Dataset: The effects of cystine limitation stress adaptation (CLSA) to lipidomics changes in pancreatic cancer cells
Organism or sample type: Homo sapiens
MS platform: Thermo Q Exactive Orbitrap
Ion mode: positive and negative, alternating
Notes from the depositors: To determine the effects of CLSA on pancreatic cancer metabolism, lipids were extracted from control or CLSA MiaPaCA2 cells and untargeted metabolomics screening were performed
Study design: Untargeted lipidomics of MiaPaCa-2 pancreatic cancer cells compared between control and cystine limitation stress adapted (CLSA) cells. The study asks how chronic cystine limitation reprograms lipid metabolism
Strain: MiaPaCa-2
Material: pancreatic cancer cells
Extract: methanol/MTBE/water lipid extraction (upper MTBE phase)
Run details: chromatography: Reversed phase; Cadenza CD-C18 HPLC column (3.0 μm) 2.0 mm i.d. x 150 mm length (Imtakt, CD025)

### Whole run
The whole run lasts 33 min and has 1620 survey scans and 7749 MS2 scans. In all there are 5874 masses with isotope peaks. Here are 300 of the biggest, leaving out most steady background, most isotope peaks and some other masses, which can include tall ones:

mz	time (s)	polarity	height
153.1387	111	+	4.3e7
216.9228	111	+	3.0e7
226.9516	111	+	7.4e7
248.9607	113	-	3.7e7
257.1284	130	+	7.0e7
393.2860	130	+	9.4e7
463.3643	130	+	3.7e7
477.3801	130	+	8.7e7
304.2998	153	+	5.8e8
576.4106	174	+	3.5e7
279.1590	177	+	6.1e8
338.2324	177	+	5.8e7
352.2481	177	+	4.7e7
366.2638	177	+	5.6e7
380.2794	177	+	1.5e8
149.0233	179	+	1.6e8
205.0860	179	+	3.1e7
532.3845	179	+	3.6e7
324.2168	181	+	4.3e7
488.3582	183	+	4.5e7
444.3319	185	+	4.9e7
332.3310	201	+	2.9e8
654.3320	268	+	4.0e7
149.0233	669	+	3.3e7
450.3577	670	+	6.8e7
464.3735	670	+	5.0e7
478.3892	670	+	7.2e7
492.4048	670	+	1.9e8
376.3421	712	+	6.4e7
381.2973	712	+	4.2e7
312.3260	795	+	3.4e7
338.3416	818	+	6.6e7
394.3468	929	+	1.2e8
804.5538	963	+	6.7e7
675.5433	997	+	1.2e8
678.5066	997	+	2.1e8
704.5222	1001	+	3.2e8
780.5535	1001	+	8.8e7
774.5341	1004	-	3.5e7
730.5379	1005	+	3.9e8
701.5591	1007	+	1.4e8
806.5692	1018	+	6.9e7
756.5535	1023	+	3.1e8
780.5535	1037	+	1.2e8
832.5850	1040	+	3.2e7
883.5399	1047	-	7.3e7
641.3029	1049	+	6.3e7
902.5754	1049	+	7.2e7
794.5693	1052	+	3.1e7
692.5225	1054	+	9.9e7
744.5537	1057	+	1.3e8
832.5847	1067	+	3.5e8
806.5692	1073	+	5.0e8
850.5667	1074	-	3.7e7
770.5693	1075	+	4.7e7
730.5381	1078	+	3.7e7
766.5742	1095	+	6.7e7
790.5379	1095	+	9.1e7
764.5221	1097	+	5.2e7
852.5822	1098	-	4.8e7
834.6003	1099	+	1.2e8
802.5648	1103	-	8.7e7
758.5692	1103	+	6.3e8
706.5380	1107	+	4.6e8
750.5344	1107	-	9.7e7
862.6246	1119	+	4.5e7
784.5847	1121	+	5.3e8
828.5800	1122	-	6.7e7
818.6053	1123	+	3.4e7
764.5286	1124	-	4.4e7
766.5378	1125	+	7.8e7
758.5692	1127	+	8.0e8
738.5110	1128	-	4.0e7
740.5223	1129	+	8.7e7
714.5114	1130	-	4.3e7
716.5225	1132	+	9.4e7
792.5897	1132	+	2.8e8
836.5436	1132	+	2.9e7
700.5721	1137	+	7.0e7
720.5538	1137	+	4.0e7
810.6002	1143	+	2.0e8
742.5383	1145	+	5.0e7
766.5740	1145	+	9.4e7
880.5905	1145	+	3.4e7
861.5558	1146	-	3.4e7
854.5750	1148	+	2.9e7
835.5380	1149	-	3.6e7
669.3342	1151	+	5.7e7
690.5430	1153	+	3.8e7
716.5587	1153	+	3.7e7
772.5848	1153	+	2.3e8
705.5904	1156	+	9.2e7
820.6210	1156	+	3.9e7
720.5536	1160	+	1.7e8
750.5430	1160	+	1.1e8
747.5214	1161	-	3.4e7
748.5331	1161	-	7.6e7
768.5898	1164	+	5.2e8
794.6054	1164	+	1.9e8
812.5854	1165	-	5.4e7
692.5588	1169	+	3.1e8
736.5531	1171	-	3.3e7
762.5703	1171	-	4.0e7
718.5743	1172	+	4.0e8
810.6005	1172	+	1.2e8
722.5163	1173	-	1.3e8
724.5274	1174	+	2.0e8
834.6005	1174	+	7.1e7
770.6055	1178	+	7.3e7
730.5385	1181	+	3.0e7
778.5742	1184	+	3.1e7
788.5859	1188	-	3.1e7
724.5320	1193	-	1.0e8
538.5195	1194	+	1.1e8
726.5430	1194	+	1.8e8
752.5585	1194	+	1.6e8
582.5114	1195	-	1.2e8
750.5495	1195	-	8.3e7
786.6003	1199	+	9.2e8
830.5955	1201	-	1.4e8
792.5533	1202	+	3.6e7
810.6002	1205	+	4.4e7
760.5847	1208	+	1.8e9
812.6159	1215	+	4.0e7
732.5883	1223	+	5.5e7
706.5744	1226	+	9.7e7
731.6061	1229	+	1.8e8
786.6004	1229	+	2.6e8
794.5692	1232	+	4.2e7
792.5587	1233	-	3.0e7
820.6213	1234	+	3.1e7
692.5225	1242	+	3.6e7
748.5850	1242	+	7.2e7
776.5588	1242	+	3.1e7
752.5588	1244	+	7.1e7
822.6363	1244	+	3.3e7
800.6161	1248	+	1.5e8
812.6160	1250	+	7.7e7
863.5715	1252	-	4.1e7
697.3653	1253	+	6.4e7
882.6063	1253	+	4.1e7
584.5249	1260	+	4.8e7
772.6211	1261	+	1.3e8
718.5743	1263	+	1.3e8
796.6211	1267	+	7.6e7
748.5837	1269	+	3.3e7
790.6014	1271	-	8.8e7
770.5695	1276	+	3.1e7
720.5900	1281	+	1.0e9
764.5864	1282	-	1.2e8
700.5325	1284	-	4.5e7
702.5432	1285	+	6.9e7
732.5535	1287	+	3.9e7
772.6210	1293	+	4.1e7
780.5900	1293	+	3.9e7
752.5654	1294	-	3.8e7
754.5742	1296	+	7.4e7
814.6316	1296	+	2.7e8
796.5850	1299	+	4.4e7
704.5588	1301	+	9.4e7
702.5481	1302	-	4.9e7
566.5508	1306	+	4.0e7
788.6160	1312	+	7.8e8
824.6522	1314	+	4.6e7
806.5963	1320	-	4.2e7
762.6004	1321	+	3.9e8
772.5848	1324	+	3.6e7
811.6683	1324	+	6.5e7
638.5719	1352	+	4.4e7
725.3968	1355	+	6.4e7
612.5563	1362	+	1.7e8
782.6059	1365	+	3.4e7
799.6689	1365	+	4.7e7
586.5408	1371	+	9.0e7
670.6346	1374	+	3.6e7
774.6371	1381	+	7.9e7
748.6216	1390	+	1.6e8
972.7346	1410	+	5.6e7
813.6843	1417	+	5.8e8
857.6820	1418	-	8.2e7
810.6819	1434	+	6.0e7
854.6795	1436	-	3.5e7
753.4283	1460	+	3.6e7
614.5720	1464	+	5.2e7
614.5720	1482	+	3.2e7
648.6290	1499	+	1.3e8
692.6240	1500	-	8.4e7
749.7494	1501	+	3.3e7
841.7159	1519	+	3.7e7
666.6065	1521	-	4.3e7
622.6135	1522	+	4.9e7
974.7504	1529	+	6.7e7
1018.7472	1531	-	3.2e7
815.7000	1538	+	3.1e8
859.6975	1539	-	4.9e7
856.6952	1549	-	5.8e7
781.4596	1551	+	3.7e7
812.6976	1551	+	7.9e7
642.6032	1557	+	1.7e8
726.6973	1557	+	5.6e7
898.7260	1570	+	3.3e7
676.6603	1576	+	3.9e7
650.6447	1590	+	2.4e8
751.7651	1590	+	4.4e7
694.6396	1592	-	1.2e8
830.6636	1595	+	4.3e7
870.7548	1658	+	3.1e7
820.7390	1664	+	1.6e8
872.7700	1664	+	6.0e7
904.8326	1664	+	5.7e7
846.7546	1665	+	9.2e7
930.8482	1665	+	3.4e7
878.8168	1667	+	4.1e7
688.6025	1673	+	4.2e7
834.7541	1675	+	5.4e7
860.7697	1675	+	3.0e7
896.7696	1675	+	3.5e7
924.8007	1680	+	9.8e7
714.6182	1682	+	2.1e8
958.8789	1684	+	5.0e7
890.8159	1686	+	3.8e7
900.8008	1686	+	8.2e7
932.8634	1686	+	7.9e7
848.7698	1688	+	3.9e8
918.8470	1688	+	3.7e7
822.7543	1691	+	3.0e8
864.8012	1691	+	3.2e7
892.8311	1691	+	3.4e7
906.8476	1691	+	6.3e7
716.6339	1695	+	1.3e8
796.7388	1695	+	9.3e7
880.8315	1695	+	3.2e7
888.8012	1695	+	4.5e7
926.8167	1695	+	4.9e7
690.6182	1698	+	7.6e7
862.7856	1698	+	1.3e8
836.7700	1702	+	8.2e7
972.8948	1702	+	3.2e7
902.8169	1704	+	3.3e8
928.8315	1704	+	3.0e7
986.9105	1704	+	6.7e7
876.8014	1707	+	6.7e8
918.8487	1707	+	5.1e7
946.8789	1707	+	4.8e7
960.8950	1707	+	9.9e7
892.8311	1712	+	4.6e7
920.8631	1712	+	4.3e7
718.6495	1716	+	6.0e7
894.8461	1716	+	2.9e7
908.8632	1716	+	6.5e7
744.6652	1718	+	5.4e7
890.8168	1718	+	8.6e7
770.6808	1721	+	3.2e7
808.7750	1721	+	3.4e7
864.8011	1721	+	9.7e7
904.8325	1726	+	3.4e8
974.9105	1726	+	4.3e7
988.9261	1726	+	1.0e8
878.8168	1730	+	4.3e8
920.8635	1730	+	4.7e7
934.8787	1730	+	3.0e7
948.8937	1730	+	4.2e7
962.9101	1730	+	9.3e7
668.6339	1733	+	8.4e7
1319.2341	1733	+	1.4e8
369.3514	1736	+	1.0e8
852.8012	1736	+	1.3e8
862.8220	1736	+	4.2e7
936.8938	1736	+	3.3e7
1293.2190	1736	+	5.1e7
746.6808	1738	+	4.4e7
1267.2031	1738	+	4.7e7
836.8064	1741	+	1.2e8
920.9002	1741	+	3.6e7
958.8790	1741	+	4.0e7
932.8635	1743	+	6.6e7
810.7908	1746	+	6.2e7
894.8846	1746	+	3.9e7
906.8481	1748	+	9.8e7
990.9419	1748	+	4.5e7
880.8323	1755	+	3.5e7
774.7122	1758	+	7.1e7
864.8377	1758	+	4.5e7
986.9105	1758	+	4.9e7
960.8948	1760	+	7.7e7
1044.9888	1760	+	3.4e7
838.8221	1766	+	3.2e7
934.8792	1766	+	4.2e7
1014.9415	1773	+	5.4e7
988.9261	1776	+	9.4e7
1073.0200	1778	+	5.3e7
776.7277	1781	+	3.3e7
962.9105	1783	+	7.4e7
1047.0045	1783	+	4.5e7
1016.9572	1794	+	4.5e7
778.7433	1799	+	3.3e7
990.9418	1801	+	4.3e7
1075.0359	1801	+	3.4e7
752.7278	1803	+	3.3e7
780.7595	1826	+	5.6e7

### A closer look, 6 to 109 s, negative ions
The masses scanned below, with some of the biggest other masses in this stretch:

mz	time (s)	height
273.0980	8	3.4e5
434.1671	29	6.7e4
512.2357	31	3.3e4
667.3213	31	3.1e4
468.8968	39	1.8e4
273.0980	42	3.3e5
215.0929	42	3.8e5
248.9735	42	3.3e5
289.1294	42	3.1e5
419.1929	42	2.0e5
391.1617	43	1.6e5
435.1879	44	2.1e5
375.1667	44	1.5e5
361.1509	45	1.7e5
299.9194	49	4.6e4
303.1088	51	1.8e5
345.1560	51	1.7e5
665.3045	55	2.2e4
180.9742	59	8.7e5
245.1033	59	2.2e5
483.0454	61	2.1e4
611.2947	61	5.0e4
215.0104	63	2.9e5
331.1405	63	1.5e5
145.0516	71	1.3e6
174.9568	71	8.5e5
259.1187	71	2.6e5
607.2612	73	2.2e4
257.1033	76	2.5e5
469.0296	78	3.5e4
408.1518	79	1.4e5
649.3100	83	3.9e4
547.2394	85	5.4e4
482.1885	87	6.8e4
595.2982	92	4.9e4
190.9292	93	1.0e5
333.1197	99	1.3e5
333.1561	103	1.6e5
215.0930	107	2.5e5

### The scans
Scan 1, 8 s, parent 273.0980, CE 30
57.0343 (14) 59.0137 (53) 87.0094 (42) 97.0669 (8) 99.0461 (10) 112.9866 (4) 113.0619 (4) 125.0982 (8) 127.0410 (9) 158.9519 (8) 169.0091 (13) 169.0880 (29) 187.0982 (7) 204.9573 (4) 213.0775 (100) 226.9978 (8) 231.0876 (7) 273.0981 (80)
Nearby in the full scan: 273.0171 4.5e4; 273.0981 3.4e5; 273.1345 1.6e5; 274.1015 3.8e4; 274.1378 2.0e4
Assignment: Composition C12H17O7-; not identified further. Estimated probability 0.99.
Assigned peaks: 57.0343: C3H5O-; 59.0137: C2H3O2-; 87.0094: C3H3O3-; 97.0669: C6H9O-; 99.0461: C5H7O2-; 125.0982: C8H13O-; 127.0410: C6H7O3-; 169.0880: C9H13O3-; 187.0982: C9H15O4- loss of C3H2O3; 213.0775: C10H13O5- loss of C2H4O2; 231.0876: C10H15O6- loss of C2H2O; 273.0981: precursor

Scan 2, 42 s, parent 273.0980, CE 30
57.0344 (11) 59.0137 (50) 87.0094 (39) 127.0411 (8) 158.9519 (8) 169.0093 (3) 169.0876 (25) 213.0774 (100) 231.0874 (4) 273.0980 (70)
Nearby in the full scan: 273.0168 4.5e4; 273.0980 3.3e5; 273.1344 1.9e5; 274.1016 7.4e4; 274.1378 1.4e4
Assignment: Composition C12H17O7-; not identified further. Estimated probability 0.99.
Assigned peaks: 57.0344: C3H5O-; 59.0137: C2H3O2-; 87.0094: C3H3O3-; 127.0411: C6H7O3-; 169.0876: C9H13O3-; 213.0774: C10H13O5- loss of C2H4O2; 273.0980: precursor

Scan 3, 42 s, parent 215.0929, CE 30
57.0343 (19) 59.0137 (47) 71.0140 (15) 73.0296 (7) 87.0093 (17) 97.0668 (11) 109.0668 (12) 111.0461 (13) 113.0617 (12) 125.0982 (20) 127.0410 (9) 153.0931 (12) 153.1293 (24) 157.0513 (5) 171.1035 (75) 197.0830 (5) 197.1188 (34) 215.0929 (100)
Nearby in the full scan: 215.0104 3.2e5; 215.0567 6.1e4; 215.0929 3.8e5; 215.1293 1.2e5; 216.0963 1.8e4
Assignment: Best ion formula, uncertain: C10H15O5-. Estimated probability 0.84. The spectrum may be mixed.
Assigned peaks: 57.0343: C3H5O-; 59.0137: C2H3O2-; 71.0140: C3H3O2-; 73.0296: C3H5O2-; 87.0093: C3H3O3-; 97.0668: C6H9O-; 109.0668: C7H9O-; 111.0461: C6H7O2-; 113.0617: C6H9O2-; 125.0982: C8H13O- loss of C2H2O4; 127.0410: C6H7O3- loss of C4H8O2; 153.0931: C9H13O2- loss of CH2O3; 157.0513: C7H9O4- loss of C3H6O; 171.1035: C9H15O3- loss of CO2; 197.0830: C10H13O4- loss of H2O; 215.0929: precursor

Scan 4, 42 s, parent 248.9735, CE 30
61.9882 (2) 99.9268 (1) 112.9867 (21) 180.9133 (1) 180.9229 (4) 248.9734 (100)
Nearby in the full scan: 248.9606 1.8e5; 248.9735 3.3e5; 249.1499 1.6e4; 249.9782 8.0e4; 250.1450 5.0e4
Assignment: Reads as inorganic or metal-containing ion. Estimated probability 0.80.

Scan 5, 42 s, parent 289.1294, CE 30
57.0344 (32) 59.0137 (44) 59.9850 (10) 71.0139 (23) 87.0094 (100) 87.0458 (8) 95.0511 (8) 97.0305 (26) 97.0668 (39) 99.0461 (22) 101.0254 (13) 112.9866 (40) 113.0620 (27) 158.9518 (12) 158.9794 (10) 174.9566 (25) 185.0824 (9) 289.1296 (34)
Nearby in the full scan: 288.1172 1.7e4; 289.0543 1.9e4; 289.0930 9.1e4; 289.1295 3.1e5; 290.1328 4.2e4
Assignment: Best ion formula, uncertain: C13H21O7-. Estimated probability 0.72.
Assigned peaks: 57.0344: C3H5O-; 59.0137: C2H3O2-; 71.0139: C3H3O2-; 87.0094: C3H3O3-; 87.0458: C4H7O2-; 95.0511: C6H7O-; 97.0305: C5H5O2-; 97.0668: C6H9O-; 99.0461: C5H7O2-; 101.0254: C4H5O3-; 185.0824: C9H13O4-; 289.1296: precursor

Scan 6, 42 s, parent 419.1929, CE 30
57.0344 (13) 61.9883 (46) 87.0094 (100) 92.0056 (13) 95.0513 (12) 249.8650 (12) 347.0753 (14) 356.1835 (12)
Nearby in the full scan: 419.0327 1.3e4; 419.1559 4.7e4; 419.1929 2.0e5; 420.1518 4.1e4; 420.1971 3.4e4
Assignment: Low-mass fragments fit 87.0094 C3H3O3-, 57.0344 C3H5O-. Formula: undetermined. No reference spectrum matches.

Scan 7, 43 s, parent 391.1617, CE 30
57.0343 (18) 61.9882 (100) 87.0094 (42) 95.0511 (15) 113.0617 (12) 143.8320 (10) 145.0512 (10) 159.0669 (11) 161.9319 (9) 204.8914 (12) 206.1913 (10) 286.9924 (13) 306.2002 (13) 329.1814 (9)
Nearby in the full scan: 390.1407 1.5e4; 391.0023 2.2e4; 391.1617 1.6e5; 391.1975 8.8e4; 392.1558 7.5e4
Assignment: Low-mass fragments fit 87.0094 C3H3O3-, 57.0343 C3H5O-. Formula: undetermined. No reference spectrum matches.

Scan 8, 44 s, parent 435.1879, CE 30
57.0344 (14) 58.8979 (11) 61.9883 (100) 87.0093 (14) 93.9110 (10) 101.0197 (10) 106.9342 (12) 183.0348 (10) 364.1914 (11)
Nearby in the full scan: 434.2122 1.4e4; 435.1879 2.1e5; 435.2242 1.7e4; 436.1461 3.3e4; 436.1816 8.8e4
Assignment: Low-mass fragments fit 87.0093 C3H3O3-, 57.0344 C3H5O-. Formula: undetermined. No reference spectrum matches.

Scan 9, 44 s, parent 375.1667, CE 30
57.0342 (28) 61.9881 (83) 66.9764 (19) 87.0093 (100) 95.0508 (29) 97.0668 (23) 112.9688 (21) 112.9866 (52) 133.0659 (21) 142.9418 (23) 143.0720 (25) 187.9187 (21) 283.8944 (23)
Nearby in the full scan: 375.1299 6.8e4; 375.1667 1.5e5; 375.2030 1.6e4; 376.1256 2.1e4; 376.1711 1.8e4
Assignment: Low-mass fragments fit 143.0720 C7H11O3-, 95.0508 C6H7O-, 87.0093 C3H3O3-, 57.0342 C3H5O-. Formula: undetermined. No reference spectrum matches.

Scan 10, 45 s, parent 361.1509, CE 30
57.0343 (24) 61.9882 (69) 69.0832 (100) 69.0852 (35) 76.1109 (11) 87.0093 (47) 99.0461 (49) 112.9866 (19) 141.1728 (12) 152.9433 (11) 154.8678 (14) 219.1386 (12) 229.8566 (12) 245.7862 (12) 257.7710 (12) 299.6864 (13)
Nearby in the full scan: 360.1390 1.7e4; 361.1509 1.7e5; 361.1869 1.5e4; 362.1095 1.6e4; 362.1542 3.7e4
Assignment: Low-mass fragments fit 87.0093 C3H3O3-, 57.0343 C3H5O-. Formula: undetermined. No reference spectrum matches.

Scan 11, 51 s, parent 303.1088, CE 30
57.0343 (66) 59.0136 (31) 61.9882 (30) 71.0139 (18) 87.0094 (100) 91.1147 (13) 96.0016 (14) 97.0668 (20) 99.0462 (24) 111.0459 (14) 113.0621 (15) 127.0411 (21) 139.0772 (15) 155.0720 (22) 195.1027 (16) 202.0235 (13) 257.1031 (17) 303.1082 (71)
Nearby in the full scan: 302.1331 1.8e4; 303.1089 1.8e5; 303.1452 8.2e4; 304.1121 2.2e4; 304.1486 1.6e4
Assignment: Composition C13H19O8-; not identified further. Estimated probability 0.91.
Assigned peaks: 57.0343: C3H5O-; 59.0136: C2H3O2-; 71.0139: C3H3O2-; 87.0094: C3H3O3-; 97.0668: C6H9O-; 99.0462: C5H7O2-; 111.0459: C6H7O2-; 127.0411: C6H7O3-; 139.0772: C8H11O2-; 155.0720: C8H11O3-; 195.1027: C11H15O3-; 257.1031: C12H17O6- loss of CH2O2; 303.1082: precursor

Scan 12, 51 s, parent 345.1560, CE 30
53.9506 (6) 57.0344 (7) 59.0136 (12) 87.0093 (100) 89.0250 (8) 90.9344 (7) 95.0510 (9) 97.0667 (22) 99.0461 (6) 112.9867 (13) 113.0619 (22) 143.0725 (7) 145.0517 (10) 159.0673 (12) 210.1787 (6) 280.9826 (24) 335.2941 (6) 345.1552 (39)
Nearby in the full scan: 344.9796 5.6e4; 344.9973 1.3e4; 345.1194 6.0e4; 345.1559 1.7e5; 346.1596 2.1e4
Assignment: Best ion formula, uncertain: C16H25O8-. The call may need more than this one scan. Estimated probability 0.66.
Assigned peaks: 57.0344: C3H5O-; 59.0136: C2H3O2-; 87.0093: C3H3O3-; 89.0250: C3H5O3-; 95.0510: C6H7O-; 97.0667: C6H9O-; 99.0461: C5H7O2-; 113.0619: C6H9O2-; 145.0517: C6H9O4-; 159.0673: C7H11O4-; 345.1552: precursor

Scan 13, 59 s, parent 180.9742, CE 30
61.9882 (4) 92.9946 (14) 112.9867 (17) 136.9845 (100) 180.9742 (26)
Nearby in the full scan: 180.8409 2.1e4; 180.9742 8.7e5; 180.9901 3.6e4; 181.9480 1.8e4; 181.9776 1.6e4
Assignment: Reads as inorganic or metal-containing ion. Estimated probability 0.80.

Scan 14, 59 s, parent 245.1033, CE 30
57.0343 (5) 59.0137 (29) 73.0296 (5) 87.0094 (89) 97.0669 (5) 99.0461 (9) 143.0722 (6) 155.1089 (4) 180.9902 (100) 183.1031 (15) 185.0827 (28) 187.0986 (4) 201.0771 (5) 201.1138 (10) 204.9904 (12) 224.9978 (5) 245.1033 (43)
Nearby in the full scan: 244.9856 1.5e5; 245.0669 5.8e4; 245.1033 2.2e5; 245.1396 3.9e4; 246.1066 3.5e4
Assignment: Composition C11H17O6-; not identified further. Estimated probability 1.00. The spectrum may be mixed.
Assigned peaks: 57.0343: C3H5O-; 59.0137: C2H3O2-; 73.0296: C3H5O2-; 87.0094: C3H3O3-; 97.0669: C6H9O-; 99.0461: C5H7O2-; 143.0722: C7H11O3-; 183.1031: C10H15O3- loss of CH2O3; 185.0827: C9H13O4- loss of C2H4O2; 201.0771: C9H13O5- loss of C2H4O; 201.1138: C10H17O4- loss of CO2; 245.1033: precursor

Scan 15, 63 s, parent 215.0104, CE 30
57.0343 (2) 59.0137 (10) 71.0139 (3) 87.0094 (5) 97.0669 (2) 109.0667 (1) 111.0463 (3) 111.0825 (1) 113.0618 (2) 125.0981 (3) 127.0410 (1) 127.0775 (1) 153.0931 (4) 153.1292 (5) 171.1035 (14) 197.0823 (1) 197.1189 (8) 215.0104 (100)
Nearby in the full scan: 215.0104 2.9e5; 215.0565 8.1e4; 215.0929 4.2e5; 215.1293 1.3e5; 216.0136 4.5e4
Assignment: Low-mass fragments fit 87.0094 C3H3O3-, 71.0139 C3H3O2-, 59.0137 C2H3O2-, 57.0343 C3H5O-. Formula: undetermined. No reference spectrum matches. The spectrum may be mixed.

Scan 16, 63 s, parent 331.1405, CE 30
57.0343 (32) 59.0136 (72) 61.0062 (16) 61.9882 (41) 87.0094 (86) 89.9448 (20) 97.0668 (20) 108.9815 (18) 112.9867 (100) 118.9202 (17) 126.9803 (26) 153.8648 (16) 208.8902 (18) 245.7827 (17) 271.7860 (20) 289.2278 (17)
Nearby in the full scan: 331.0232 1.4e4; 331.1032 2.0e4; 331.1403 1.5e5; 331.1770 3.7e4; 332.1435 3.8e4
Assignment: Low-mass fragments fit 87.0094 C3H3O3-, 59.0136 C2H3O2-, 57.0343 C3H5O-. Formula: undetermined. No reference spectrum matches.

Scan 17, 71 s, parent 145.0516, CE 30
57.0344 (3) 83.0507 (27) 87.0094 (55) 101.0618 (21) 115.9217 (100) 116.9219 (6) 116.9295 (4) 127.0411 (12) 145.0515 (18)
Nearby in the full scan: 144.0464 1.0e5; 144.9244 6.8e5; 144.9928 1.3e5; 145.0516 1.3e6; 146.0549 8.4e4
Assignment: Best ion formula, uncertain: C6H9O4-. Estimated probability 0.90.
Assigned peaks: 83.0507: C5H7O- loss of CH2O3; 87.0094: C3H3O3- loss of C3H6O; 101.0618: C5H9O2- loss of CO2; 127.0411: C6H7O3- loss of H2O; 145.0515: precursor

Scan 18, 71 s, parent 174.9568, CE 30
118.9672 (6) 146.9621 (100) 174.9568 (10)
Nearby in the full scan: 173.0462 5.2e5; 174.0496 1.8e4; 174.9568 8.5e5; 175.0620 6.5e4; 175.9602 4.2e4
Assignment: Reads as inorganic or metal-containing ion. Estimated probability 0.80.

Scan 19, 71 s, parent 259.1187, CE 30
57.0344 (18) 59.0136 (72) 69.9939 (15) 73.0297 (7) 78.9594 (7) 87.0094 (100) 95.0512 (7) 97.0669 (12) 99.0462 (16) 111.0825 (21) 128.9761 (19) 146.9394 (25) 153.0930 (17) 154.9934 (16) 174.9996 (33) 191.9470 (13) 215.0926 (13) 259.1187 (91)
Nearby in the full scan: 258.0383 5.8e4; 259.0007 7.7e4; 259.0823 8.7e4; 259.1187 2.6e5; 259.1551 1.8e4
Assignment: Best ion formula, uncertain: C12H19O6-. Estimated probability 0.82.
Assigned peaks: 57.0344: C3H5O-; 59.0136: C2H3O2-; 73.0297: C3H5O2-; 87.0094: C3H3O3-; 95.0512: C6H7O-; 97.0669: C6H9O-; 111.0825: C7H11O-; 153.0930: C9H13O2-; 215.0926: C10H15O5- loss of C2H4O; 259.1187: precursor

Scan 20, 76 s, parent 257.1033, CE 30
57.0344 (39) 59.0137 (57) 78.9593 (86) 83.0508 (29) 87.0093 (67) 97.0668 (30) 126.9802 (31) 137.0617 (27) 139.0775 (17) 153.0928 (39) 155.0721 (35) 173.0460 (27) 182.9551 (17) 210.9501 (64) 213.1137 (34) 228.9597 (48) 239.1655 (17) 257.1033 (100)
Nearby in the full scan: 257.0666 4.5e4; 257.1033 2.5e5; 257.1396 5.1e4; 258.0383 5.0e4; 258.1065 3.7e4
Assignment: Best ion formula, uncertain: C12H17O6-. This ion alone may not settle the call. Estimated probability 0.85.
Assigned peaks: 57.0344: C3H5O-; 59.0137: C2H3O2-; 83.0508: C5H7O-; 87.0093: C3H3O3-; 97.0668: C6H9O-; 137.0617: C8H9O2-; 139.0775: C8H11O2-; 153.0928: C9H13O2-; 155.0721: C8H11O3-; 173.0460: C7H9O5- loss of C5H8O; 213.1137: C11H17O4- loss of CO2; 257.1033: precursor

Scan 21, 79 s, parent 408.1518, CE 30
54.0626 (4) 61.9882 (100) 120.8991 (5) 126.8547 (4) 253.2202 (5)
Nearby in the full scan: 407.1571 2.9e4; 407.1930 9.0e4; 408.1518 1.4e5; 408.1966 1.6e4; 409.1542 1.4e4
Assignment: Tentative formulas, best first: C16H26NO11-, score 0.74. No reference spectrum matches.

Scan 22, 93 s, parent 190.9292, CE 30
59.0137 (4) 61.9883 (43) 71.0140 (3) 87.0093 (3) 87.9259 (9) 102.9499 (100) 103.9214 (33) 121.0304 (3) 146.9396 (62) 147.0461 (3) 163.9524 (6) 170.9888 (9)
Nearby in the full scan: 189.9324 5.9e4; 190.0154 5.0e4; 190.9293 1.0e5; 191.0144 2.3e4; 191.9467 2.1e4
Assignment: Reads as inorganic or metal-containing ion. Estimated probability 0.80.

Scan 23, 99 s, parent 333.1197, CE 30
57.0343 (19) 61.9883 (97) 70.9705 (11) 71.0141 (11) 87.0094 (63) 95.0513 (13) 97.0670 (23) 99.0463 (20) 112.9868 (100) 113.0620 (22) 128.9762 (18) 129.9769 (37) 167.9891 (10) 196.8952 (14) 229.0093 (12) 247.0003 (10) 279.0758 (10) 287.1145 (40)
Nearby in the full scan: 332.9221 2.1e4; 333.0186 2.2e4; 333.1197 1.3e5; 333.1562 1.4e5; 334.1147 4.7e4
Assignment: Best ion formula, uncertain: C14H21O9-. This ion alone may not settle the call. The spectrum may be mixed.

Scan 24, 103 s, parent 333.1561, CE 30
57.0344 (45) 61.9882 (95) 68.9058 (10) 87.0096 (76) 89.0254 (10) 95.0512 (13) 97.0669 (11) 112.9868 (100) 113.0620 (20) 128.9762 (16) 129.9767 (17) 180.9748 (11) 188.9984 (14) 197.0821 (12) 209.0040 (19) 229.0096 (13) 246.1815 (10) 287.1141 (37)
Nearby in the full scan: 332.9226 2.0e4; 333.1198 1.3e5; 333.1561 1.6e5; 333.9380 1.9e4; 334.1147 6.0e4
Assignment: Precursor loses C2H6O to 287.1141. Low-mass fragments fit 57.0344 C3H5O-. Formula: undetermined. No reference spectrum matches. The spectrum may be mixed.

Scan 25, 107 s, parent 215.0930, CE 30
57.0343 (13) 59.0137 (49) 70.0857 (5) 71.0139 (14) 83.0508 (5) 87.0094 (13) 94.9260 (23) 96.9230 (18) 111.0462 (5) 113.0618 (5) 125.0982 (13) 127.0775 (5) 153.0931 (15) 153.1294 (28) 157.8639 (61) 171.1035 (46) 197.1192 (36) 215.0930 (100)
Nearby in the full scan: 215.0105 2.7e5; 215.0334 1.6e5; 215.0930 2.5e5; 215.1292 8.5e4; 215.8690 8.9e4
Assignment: Best ion formula, uncertain: C10H15O5-. The call may need more than this one scan. The spectrum may be mixed.

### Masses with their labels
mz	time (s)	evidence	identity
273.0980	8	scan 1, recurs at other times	C12H17O7- (perhaps background, or a peak's tail)
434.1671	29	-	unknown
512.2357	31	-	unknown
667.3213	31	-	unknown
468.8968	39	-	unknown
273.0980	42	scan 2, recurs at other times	C12H17O7- (perhaps background, or a peak's tail)
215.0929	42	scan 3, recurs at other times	tentatively C10H15O5- (the spectrum may be mixed) (perhaps background, or a peak's tail)
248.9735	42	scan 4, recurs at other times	probably an inorganic or metal-containing ion (perhaps background, or a peak's tail)
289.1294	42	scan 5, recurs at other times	tentatively C13H21O7- (perhaps background, or a peak's tail)
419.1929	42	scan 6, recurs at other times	unknown (perhaps background, or a peak's tail)
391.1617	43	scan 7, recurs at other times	unknown (perhaps background, or a peak's tail)
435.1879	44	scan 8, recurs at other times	unknown (perhaps background, or a peak's tail)
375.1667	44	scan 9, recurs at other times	unknown (perhaps background, or a peak's tail)
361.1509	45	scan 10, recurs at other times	unknown (perhaps background, or a peak's tail)
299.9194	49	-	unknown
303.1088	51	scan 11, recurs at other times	C13H19O8- (perhaps background, or a peak's tail)
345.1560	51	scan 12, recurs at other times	tentatively C16H25O8- (perhaps background, or a peak's tail)
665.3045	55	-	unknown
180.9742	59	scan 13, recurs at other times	probably an inorganic or metal-containing ion (perhaps background, or a peak's tail)
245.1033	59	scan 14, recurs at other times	C11H17O6- (the spectrum may be mixed) (perhaps background, or a peak's tail)
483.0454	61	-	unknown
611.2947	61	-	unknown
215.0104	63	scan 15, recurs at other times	unknown (perhaps background, or a peak's tail)
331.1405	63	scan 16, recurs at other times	unknown (perhaps background, or a peak's tail)
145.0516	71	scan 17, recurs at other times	tentatively C6H9O4- (perhaps background, or a peak's tail)
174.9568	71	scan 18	probably an inorganic or metal-containing ion
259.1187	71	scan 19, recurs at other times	tentatively C12H19O6- (perhaps background, or a peak's tail)
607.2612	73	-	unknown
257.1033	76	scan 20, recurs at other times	tentatively C12H17O6- (perhaps background, or a peak's tail)
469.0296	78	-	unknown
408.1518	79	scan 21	unknown
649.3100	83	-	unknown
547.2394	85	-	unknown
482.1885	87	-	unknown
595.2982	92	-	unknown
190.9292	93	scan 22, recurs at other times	probably an inorganic or metal-containing ion (perhaps background, or a peak's tail)
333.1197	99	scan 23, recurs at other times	tentatively C14H21O9- (the spectrum may be mixed) (perhaps background, or a peak's tail)
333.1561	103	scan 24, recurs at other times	unknown (perhaps background, or a peak's tail)
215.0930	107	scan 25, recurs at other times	tentatively C10H15O5- (the spectrum may be mixed) (perhaps background, or a peak's tail)